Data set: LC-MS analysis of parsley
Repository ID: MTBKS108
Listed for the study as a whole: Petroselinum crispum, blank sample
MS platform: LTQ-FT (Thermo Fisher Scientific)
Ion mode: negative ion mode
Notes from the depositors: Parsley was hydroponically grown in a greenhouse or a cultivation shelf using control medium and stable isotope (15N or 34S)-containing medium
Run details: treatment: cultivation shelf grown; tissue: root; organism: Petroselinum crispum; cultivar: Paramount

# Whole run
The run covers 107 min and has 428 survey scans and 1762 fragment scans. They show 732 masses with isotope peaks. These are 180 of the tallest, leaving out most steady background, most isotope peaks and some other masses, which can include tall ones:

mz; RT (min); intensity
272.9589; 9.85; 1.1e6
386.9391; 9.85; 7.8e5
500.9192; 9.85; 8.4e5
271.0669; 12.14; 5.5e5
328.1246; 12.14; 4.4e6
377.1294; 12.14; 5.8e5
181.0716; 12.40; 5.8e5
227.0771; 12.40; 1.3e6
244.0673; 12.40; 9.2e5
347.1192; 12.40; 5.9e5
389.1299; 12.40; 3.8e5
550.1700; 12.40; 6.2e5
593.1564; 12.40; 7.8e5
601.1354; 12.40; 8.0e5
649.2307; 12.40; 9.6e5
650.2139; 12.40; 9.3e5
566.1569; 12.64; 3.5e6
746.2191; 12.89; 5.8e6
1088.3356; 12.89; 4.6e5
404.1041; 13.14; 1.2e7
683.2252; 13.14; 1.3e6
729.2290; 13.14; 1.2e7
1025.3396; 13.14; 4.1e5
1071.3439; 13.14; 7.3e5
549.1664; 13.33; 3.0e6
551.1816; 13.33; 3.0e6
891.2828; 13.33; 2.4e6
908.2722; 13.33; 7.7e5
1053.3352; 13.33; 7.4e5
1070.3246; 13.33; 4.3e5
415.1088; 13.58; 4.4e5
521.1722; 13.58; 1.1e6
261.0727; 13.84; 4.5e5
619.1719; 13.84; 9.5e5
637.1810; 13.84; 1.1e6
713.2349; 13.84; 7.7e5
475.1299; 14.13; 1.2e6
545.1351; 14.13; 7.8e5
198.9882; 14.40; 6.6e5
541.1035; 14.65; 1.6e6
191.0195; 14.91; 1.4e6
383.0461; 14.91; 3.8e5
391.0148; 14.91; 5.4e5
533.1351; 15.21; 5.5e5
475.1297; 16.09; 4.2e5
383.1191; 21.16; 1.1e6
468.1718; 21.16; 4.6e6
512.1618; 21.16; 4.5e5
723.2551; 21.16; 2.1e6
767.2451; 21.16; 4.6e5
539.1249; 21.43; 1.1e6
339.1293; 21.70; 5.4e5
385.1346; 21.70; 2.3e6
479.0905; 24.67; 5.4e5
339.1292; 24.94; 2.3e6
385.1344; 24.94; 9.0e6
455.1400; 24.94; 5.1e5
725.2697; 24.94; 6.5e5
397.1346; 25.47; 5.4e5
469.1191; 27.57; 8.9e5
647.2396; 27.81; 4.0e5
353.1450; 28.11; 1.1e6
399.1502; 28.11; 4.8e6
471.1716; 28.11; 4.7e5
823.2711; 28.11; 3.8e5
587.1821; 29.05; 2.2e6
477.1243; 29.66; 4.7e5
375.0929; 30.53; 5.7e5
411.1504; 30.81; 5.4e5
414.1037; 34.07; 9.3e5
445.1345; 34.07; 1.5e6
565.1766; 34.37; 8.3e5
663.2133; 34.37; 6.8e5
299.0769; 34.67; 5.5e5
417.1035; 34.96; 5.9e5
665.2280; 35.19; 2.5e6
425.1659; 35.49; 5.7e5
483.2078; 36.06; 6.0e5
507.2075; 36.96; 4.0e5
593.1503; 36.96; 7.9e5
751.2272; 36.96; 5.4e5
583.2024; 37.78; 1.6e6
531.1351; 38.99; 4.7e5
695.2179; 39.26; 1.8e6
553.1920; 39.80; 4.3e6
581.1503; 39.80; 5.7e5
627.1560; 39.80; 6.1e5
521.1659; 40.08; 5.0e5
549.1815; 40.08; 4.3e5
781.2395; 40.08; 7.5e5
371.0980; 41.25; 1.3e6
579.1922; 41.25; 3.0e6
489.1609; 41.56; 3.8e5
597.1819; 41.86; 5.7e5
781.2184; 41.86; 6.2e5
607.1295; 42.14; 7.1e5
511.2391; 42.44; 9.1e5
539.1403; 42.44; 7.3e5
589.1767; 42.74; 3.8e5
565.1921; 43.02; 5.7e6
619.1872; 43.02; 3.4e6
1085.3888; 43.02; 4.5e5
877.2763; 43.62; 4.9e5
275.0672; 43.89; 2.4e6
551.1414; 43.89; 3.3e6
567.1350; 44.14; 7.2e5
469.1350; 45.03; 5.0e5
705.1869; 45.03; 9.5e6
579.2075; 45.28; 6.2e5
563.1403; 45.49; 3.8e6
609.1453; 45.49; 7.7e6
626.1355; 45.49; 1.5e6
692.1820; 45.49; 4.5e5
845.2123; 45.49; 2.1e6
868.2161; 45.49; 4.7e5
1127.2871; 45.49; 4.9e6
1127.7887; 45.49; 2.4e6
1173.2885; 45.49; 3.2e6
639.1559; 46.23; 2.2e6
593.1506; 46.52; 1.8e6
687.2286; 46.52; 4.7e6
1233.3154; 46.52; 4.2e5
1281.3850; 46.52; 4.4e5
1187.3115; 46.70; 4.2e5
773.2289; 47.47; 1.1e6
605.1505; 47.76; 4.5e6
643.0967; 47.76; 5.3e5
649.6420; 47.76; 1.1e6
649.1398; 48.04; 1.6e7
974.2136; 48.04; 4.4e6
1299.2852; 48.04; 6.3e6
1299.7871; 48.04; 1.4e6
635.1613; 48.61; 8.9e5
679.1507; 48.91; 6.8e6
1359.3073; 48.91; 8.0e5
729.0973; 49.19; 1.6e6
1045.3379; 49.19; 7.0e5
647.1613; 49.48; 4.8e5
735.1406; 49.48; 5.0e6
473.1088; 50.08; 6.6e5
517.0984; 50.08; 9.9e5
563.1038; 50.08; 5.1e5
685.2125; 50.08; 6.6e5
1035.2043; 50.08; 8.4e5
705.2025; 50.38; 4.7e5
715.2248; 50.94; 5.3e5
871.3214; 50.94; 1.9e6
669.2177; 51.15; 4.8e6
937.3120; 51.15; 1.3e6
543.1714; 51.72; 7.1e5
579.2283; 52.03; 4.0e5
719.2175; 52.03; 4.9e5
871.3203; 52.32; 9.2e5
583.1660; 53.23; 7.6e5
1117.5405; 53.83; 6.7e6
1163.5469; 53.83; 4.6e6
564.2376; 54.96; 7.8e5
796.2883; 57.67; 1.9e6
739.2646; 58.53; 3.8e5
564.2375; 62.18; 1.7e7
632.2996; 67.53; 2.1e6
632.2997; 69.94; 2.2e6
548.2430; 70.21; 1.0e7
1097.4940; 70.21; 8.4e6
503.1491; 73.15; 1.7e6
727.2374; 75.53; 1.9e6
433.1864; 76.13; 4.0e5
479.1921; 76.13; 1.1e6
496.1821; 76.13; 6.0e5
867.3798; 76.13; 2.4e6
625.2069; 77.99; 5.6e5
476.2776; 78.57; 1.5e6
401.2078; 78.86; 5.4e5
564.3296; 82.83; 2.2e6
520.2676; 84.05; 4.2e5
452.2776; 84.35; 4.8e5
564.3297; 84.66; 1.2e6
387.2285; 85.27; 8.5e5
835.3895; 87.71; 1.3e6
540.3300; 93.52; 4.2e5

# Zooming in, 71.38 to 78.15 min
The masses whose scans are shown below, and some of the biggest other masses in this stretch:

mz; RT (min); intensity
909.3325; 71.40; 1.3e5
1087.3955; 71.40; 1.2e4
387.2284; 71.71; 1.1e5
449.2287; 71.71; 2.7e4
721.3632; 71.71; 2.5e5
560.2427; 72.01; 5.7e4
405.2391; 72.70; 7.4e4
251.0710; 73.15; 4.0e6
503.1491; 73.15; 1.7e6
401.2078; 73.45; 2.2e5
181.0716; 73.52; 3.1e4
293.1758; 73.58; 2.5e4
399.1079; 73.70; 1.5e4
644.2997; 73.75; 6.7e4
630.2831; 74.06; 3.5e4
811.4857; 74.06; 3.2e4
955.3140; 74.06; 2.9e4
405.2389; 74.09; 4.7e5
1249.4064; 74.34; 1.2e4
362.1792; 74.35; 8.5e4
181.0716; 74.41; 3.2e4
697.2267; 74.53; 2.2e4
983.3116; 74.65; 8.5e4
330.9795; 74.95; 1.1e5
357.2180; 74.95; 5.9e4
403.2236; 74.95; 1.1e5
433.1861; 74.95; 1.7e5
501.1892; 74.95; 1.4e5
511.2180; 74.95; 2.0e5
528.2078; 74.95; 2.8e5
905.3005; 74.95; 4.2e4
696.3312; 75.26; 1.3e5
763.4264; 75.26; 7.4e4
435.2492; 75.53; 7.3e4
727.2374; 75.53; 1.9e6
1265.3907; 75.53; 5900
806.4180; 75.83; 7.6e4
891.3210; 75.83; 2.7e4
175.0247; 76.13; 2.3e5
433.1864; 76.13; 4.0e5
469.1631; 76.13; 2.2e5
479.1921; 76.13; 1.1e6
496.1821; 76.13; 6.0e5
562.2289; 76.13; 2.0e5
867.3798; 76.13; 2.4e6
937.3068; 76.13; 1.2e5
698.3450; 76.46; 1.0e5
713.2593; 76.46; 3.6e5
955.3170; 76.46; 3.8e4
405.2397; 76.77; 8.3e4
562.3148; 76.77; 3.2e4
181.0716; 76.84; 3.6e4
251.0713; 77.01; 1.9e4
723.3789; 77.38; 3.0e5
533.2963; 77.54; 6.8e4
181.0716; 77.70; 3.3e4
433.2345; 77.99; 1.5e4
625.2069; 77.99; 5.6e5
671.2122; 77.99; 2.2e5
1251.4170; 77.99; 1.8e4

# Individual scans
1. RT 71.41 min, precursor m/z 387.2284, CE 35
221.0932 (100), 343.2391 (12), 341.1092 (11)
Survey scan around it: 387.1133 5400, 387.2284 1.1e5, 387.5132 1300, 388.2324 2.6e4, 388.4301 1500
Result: The ion is best explained as C22H31N2O4-.
Peak formulas, by exact mass:
  m/z 343.2391 C21H31N2O2-
  m/z 221.0932 C11H13N2O3-

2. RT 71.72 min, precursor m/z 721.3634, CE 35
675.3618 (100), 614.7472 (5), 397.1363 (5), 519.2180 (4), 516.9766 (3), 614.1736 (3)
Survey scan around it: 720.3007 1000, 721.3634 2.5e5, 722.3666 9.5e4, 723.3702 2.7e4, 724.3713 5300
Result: Tentative composition C34H57O16-.
Peak formulas, by exact mass:
  m/z 675.3618 C33H55O14-
  m/z 397.1363 C15H25O12-

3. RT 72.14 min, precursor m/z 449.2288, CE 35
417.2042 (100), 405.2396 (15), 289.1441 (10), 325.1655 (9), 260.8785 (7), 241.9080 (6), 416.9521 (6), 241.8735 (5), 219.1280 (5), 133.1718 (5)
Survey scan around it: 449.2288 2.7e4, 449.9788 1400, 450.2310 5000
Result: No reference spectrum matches. Ranked ion formulas (unconfirmed): C23H33N2O7- 0.21. Neutral losses: CH4O to 417.2042, CO2 to 405.2396.

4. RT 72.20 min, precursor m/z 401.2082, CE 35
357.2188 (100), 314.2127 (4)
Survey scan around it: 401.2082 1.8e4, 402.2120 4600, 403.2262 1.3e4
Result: C22H29N2O5-; most likely C22H30N2O5 as [M-H]-. No structure assigned.
Peak formulas, by exact mass:
  m/z 357.2188 C21H29N2O3-

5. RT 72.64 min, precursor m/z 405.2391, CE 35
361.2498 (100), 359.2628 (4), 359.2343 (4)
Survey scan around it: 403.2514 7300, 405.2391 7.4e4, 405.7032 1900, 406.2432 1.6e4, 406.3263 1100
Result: Formula only (level 4): ion C22H33N2O5-; adduct uncertain.
Peak formulas, by exact mass:
  m/z 361.2498 C21H33N2O3-

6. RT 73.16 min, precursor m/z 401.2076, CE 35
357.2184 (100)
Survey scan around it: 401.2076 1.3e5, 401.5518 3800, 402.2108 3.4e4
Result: C22H29N2O5-; most likely C22H30N2O5 as [M-H]-. No structure assigned.
Peak formulas, by exact mass:
  m/z 357.2184 C21H29N2O3-

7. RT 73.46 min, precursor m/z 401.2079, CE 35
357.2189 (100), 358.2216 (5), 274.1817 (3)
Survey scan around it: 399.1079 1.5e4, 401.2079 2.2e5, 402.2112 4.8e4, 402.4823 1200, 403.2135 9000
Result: C22H29N2O5-; most likely C22H30N2O5 as [M-H]-. No structure assigned.
Peak formulas, by exact mass:
  m/z 357.2189 C21H29N2O3-

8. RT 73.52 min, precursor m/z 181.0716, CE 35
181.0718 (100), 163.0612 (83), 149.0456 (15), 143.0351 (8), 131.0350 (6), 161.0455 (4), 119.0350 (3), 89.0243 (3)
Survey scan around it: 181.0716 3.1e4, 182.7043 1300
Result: [M-H]- of C6H14O6; probably Mannitol, OCC(O)C(O)C(O)C(O)CO or a near isomer. Class: Organooxygen compounds.
Peak formulas, by exact mass:
  m/z 181.0718 C6H13O6- precursor
  m/z 163.0612 C6H11O5-
  m/z 149.0456 C5H9O5-
  m/z 131.0350 C5H7O4-
  m/z 119.0350 C4H7O4-

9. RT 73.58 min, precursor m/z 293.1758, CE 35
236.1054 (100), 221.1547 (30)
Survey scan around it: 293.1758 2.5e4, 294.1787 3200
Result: Tentative composition C17H25O4-.
Peak formulas, by exact mass:
  m/z 236.1054 C13H16O4-•
  m/z 221.1547 C14H21O2-

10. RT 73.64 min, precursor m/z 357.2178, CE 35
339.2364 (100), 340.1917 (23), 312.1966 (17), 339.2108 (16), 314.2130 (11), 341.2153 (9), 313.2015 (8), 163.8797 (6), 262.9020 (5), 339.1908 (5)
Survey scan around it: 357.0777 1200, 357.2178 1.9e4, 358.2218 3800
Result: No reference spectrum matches. No confident formula. Neutral losses: NH3 to 340.1917, HNCO to 314.2130, CH3NO to 312.1966.

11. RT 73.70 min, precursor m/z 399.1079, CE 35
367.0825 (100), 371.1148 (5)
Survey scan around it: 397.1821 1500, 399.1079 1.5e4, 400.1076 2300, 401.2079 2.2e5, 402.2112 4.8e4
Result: Tentative composition C21H19O8-.
Peak formulas, by exact mass:
  m/z 371.1148 C20H19O7-
  m/z 367.0825 C20H15O7-

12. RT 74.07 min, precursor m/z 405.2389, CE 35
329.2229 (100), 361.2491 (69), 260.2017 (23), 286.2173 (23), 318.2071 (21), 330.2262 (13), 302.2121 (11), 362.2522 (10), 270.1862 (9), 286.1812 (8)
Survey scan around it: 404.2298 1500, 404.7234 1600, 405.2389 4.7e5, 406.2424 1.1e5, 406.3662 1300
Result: Ion formula C22H33N2O5-; adduct and structure open.
Peak formulas, by exact mass:
  m/z 361.2491 C21H33N2O3-
  m/z 329.2229 C20H29N2O2-
  m/z 318.2071 C19H28NO3-
  m/z 302.2121 C19H28NO2-
  m/z 286.2173 C19H28NO-
  m/z 286.1812 C18H24NO2-
  m/z 270.1862 C18H24NO-
  m/z 260.2017 C17H26NO-

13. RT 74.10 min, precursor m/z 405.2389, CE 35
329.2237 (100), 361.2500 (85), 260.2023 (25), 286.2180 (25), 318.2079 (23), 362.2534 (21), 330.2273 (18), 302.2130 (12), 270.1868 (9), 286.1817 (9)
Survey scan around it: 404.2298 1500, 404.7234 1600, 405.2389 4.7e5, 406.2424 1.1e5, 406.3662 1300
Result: Ion formula C22H33N2O5-; adduct and structure open.
Peak formulas, by exact mass:
  m/z 361.2500 C21H33N2O3-
  m/z 329.2237 C20H29N2O2-
  m/z 318.2079 C19H28NO3-
  m/z 302.2130 C19H28NO2-
  m/z 286.2180 C19H28NO-
  m/z 286.1817 C18H24NO2-
  m/z 270.1868 C18H24NO-
  m/z 260.2023 C17H26NO-

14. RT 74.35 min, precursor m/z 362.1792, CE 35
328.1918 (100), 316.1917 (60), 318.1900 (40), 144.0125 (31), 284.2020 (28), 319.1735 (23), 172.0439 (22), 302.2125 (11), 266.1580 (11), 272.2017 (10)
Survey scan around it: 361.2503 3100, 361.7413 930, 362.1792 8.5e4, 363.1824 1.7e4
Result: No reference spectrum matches. Ranked ion formulas (unconfirmed): C20H28NO3S- 0.76. If right, neutral C20H29NO3S, [M-H]-. Assuming C20H28NO3S-: fragment formulas: 328.1918 C20H26NO3-, 319.1735 C19H27O2S-, 318.1900 C19H28NOS-, 316.1917 C19H26NO3-, 302.2125 C19H28NO2-, 284.2020 C19H26NO-, 272.2017 C18H26NO-, 266.1580 C15H24NOS-, 172.0439 C7H10NO2S-, 144.0125 C5H6NO2S-. Neutral losses: H2S to 328.1918, HNCO to 319.1735, CO2 to 318.1900.

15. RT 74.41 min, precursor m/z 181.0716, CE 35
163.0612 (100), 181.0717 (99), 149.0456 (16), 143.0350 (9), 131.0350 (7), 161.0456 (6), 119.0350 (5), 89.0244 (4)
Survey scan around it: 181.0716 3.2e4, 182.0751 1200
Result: [M-H]- of C6H14O6; probably Mannitol, OCC(O)C(O)C(O)C(O)CO or a near isomer. Class: Organooxygen compounds.
Peak formulas, by exact mass:
  m/z 181.0717 C6H13O6- precursor
  m/z 163.0612 C6H11O5-
  m/z 149.0456 C5H9O5-
  m/z 131.0350 C5H7O4-
  m/z 119.0350 C4H7O4-
  m/z 89.0244 C3H5O3-

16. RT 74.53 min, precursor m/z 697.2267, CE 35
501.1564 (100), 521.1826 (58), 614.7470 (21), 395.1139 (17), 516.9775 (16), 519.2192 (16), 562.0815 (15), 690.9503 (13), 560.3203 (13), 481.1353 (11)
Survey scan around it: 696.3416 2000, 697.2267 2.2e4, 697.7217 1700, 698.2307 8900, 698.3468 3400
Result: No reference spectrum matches. Ranked ion formulas (unconfirmed): C32H42O15P- 0.41; C39H37O12- 0.10.

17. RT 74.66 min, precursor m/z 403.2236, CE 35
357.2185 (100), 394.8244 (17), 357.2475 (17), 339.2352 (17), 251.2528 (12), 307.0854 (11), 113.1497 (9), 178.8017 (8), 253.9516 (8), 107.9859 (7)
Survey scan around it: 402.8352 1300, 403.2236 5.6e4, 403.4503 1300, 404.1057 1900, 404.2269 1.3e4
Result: Tentative composition C22H31N2O5-.
Peak formulas, by exact mass:
  m/z 357.2185 C21H29N2O3-

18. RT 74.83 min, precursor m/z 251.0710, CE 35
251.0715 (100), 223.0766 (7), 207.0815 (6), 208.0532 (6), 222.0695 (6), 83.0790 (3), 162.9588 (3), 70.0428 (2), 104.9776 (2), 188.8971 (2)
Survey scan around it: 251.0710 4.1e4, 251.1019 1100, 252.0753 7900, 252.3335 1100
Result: C16H11O3-; most likely C16H12O3 as [M-H]-. No structure assigned.

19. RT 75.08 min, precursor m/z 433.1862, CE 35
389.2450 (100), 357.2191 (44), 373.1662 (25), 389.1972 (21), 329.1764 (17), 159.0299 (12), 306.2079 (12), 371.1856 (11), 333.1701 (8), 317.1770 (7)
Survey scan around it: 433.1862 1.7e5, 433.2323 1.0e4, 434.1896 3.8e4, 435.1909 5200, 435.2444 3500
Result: Tentative composition C23H29O8-. Some main peaks are unassigned, so the spectrum may be mixed.

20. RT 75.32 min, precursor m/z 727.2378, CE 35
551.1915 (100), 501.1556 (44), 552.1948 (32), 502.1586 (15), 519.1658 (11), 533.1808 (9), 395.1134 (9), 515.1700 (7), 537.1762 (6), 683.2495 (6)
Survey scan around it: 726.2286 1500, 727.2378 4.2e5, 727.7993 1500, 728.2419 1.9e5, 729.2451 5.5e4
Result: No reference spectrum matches. Ranked ion formulas (unconfirmed): C35H39N2O15- 0.10.

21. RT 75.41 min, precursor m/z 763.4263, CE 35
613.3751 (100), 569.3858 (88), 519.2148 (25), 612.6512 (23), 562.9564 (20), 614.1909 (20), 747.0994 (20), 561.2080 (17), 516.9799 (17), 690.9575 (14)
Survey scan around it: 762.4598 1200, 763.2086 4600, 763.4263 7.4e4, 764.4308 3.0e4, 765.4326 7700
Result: C41H63O13-; most likely C41H64O13 as [M-H]-. No structure assigned.

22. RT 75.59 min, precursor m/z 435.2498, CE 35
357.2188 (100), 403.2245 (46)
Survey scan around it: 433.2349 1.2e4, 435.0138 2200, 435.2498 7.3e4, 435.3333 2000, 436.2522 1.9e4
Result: Tentative composition C23H35N2O6-.
Peak formulas, by exact mass:
  m/z 403.2245 C22H31N2O5-
  m/z 357.2188 C21H29N2O3-

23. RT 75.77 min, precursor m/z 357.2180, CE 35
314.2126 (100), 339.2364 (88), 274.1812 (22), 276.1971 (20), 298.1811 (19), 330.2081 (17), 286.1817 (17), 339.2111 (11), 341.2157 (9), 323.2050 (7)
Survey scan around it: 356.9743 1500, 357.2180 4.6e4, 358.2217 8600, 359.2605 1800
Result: This mass peaks at the same time as that of scan 17, which has this ion among its fragments, so it may be a piece formed before the scan. From this scan alone: Tentative composition C21H29N2O3-.
Peak formulas, by exact mass:
  m/z 330.2081 C20H28NO3-
  m/z 314.2126 C20H28NO2-
  m/z 298.1811 C19H24NO2-
  m/z 286.1817 C18H24NO2-
  m/z 276.1971 C17H26NO2-
  m/z 274.1812 C17H24NO2-

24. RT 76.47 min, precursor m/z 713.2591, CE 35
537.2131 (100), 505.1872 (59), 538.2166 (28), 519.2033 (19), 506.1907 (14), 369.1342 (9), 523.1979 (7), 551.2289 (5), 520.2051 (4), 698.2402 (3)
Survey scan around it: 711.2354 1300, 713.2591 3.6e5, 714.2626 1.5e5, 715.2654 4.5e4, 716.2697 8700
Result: C40H41O12-; most likely C40H42O12 as [M-H]-. No structure assigned.
Chance of each structure for C40H42O12 [M-H]-:
  COc1cc(C=CC(=O)OCC(Cc2ccc(O)c(OC)c2)C(COC(=O)C=Cc2ccc(O)c(OC)c2)Cc2ccc(O)c(OC)c2)ccc1O, p=0.47
  COc1ccc(C=CC(=O)OCC(Cc2ccc(O)c(OC)c2)C(COC(=O)C=Cc2ccc(O)c(OC)c2)Cc2ccc(O)c(OC)c2)cc1O, p=0.04
  not listed, p=0.49
Peak formulas, by exact mass:
  m/z 551.2289 C31H35O9-
  m/z 537.2131 C30H33O9-
  m/z 523.1979 C29H31O9-
  m/z 519.2033 C30H31O8-
  m/z 505.1872 C29H29O8-
  m/z 369.1342 C21H21O6-

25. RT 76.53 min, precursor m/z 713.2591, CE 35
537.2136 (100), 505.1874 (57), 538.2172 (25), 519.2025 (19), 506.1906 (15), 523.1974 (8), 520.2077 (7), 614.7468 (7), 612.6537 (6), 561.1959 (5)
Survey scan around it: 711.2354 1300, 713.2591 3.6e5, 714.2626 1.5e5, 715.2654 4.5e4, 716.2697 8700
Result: C40H41O12-; most likely C40H42O12 as [M-H]-. No structure assigned.
Chance of each structure for C40H42O12 [M-H]-:
  COc1cc(C=CC(=O)OCC(Cc2ccc(O)c(OC)c2)C(COC(=O)C=Cc2ccc(O)c(OC)c2)Cc2ccc(O)c(OC)c2)ccc1O, p=0.47
  COc1ccc(C=CC(=O)OCC(Cc2ccc(O)c(OC)c2)C(COC(=O)C=Cc2ccc(O)c(OC)c2)Cc2ccc(O)c(OC)c2)cc1O, p=0.04
  not listed, p=0.49
Peak formulas, by exact mass:
  m/z 561.1959 C28H33O12-
  m/z 537.2136 C30H33O9-
  m/z 523.1974 C29H31O9-
  m/z 519.2025 C30H31O8-
  m/z 505.1874 C29H29O8-

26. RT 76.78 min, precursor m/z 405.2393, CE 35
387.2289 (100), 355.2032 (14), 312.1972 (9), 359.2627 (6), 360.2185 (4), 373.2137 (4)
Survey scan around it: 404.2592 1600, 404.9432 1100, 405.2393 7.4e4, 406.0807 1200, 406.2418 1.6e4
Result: Ion formula C22H33N2O5-; adduct and structure open.
Peak formulas, by exact mass:
  m/z 387.2289 C22H31N2O4-
  m/z 355.2032 C21H27N2O3-
  m/z 312.1972 C20H26NO2-

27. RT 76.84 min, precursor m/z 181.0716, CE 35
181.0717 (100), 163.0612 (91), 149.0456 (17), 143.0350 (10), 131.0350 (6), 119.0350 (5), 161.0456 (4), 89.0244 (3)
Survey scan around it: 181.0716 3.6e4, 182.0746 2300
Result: [M-H]- of C6H14O6; probably Mannitol, OCC(O)C(O)C(O)C(O)CO or a near isomer. Class: Organooxygen compounds.
Peak formulas, by exact mass:
  m/z 181.0717 C6H13O6- precursor
  m/z 163.0612 C6H11O5-
  m/z 149.0456 C5H9O5-
  m/z 131.0350 C5H7O4-
  m/z 119.0350 C4H7O4-

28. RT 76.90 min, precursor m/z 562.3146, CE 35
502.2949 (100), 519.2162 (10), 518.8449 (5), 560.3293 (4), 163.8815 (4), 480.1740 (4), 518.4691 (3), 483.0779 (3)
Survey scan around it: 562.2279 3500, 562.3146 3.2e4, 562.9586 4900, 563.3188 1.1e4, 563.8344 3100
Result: Tentative composition C27H49NO9P-.
Peak formulas, by exact mass:
  m/z 502.2949 C25H45NO7P-

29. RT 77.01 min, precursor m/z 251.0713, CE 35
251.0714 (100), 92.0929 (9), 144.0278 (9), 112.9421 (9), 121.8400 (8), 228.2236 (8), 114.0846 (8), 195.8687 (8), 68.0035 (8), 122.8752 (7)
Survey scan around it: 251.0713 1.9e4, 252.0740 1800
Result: Tentative composition C16H11O3-. This scan alone may not settle the call.

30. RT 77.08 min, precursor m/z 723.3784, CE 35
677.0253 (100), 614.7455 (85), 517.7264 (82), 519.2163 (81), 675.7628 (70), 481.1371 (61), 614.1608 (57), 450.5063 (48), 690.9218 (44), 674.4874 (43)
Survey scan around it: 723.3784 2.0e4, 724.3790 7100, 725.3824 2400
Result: Tentative composition C34H59O16-. This scan alone may not settle the call. Some main peaks are unassigned, so the spectrum may be mixed.

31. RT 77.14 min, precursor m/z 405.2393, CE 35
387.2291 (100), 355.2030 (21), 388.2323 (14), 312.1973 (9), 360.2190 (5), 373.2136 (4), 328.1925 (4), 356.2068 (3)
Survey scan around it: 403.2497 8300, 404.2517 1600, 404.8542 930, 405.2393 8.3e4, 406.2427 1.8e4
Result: Ion formula C22H33N2O5-; adduct and structure open.
Peak formulas, by exact mass:
  m/z 387.2291 C22H31N2O4-
  m/z 373.2136 C21H29N2O4-
  m/z 360.2190 C21H30NO4-
  m/z 355.2030 C21H27N2O3-
  m/z 312.1973 C20H26NO2-

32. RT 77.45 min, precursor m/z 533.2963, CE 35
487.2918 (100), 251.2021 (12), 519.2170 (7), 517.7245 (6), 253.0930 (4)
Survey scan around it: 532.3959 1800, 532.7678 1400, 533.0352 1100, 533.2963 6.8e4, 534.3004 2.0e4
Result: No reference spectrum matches. Ranked ion formulas (unconfirmed): C26H45O11- 0.84. Assuming C26H45O11-: assigned product ions: 487.2918 C25H43O9-, 251.2021 C16H27O2-. Neutral losses: CH2O2 to 487.2918.

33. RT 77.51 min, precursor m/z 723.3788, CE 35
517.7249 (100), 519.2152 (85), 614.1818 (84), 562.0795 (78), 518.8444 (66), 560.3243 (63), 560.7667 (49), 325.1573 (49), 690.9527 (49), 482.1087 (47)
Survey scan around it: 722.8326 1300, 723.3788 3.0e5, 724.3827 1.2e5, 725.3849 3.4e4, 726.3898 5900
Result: Tentative composition C34H59O16-. This scan alone may not settle the call. Some main peaks are unassigned, so the spectrum may be mixed.

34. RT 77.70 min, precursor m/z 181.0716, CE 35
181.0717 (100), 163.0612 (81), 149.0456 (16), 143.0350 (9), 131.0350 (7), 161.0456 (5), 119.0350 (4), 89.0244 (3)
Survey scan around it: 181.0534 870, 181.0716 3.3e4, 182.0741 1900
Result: [M-H]- of C6H14O6; probably Mannitol, OCC(O)C(O)C(O)C(O)CO or a near isomer. Class: Organooxygen compounds.
Peak formulas, by exact mass:
  m/z 181.0717 C6H13O6- precursor
  m/z 163.0612 C6H11O5-
  m/z 149.0456 C5H9O5-
  m/z 131.0350 C5H7O4-
  m/z 119.0350 C4H7O4-
  m/z 89.0244 C3H5O3-

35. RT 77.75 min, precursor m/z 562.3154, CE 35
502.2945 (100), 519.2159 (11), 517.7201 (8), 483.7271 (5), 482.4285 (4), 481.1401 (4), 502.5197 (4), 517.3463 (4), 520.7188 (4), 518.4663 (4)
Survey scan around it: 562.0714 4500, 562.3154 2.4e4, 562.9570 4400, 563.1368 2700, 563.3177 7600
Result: Tentative composition C27H49NO9P-.
Peak formulas, by exact mass:
  m/z 502.2945 C25H45NO7P-

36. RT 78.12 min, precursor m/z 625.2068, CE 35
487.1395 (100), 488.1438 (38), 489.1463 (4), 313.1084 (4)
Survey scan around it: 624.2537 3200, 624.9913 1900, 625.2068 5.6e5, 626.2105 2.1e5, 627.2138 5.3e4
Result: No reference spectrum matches. Ranked ion formulas (unconfirmed): C29H38O13P- 0.35.

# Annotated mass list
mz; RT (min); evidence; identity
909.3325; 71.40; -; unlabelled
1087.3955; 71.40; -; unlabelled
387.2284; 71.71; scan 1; C22H31N2O4-
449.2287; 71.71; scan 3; unlabelled
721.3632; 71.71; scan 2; tentatively C34H57O16-
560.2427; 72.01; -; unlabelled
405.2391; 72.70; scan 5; C22H33N2O5-
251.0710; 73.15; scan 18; probably C16H12O3 [M-H]-
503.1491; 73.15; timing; probably [2M-H]- of the molecule that gives 251.0710 (C16H12O3)
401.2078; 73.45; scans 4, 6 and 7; probably C22H30N2O5 [M-H]-
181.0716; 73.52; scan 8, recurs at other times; likely Mannitol or an isomer, C6H14O6 [M-H]- (perhaps background, or a peak's tail)
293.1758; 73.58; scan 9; tentatively C17H25O4-
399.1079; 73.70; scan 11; tentatively C21H19O8-
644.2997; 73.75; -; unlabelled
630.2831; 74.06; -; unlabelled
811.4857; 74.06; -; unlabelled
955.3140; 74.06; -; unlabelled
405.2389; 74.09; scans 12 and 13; C22H33N2O5-
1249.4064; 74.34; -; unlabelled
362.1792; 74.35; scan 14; unlabelled
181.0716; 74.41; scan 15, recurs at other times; likely Mannitol or an isomer, C6H14O6 [M-H]- (perhaps background, or a peak's tail)
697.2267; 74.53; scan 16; unlabelled
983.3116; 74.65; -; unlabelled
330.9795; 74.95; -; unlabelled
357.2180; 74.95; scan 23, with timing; C21H29N2O3-, probably an in-source fragment of the molecule that gives 403.2236 (tentatively C22H31N2O5-)
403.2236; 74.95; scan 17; tentatively C22H31N2O5-
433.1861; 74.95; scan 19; tentatively C23H29O8- (the spectrum may be mixed)
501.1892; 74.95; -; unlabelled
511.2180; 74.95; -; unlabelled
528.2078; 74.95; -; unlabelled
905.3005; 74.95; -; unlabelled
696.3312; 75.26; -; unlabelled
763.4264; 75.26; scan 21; probably C41H64O13 [M-H]-
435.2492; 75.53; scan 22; tentatively C23H35N2O6-
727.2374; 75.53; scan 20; unlabelled
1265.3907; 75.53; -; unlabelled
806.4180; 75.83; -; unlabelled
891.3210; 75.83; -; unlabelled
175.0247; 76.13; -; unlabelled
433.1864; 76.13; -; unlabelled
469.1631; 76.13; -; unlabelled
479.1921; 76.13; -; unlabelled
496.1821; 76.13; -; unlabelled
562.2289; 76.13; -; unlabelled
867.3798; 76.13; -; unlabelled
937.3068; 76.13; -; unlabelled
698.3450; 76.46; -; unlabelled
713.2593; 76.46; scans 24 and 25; probably C40H42O12 [M-H]-
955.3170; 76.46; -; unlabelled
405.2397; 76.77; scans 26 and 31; C22H33N2O5-
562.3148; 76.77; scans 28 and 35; tentatively C27H49NO9P-
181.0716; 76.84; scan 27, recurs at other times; likely Mannitol or an isomer, C6H14O6 [M-H]- (perhaps background, or a peak's tail)
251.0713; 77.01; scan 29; tentatively C16H11O3-
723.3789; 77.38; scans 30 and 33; tentatively C34H59O16- (the spectrum may be mixed)
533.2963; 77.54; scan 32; unlabelled
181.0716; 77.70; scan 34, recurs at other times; likely Mannitol or an isomer, C6H14O6 [M-H]- (perhaps background, or a peak's tail)
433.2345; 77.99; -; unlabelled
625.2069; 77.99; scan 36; unlabelled
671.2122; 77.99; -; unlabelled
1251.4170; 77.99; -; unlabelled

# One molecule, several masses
- At 73.15 min, 2 masses probably come from one molecule, C16H12O3: 251.0710 [M-H]- and 503.1491 [2M-H]-.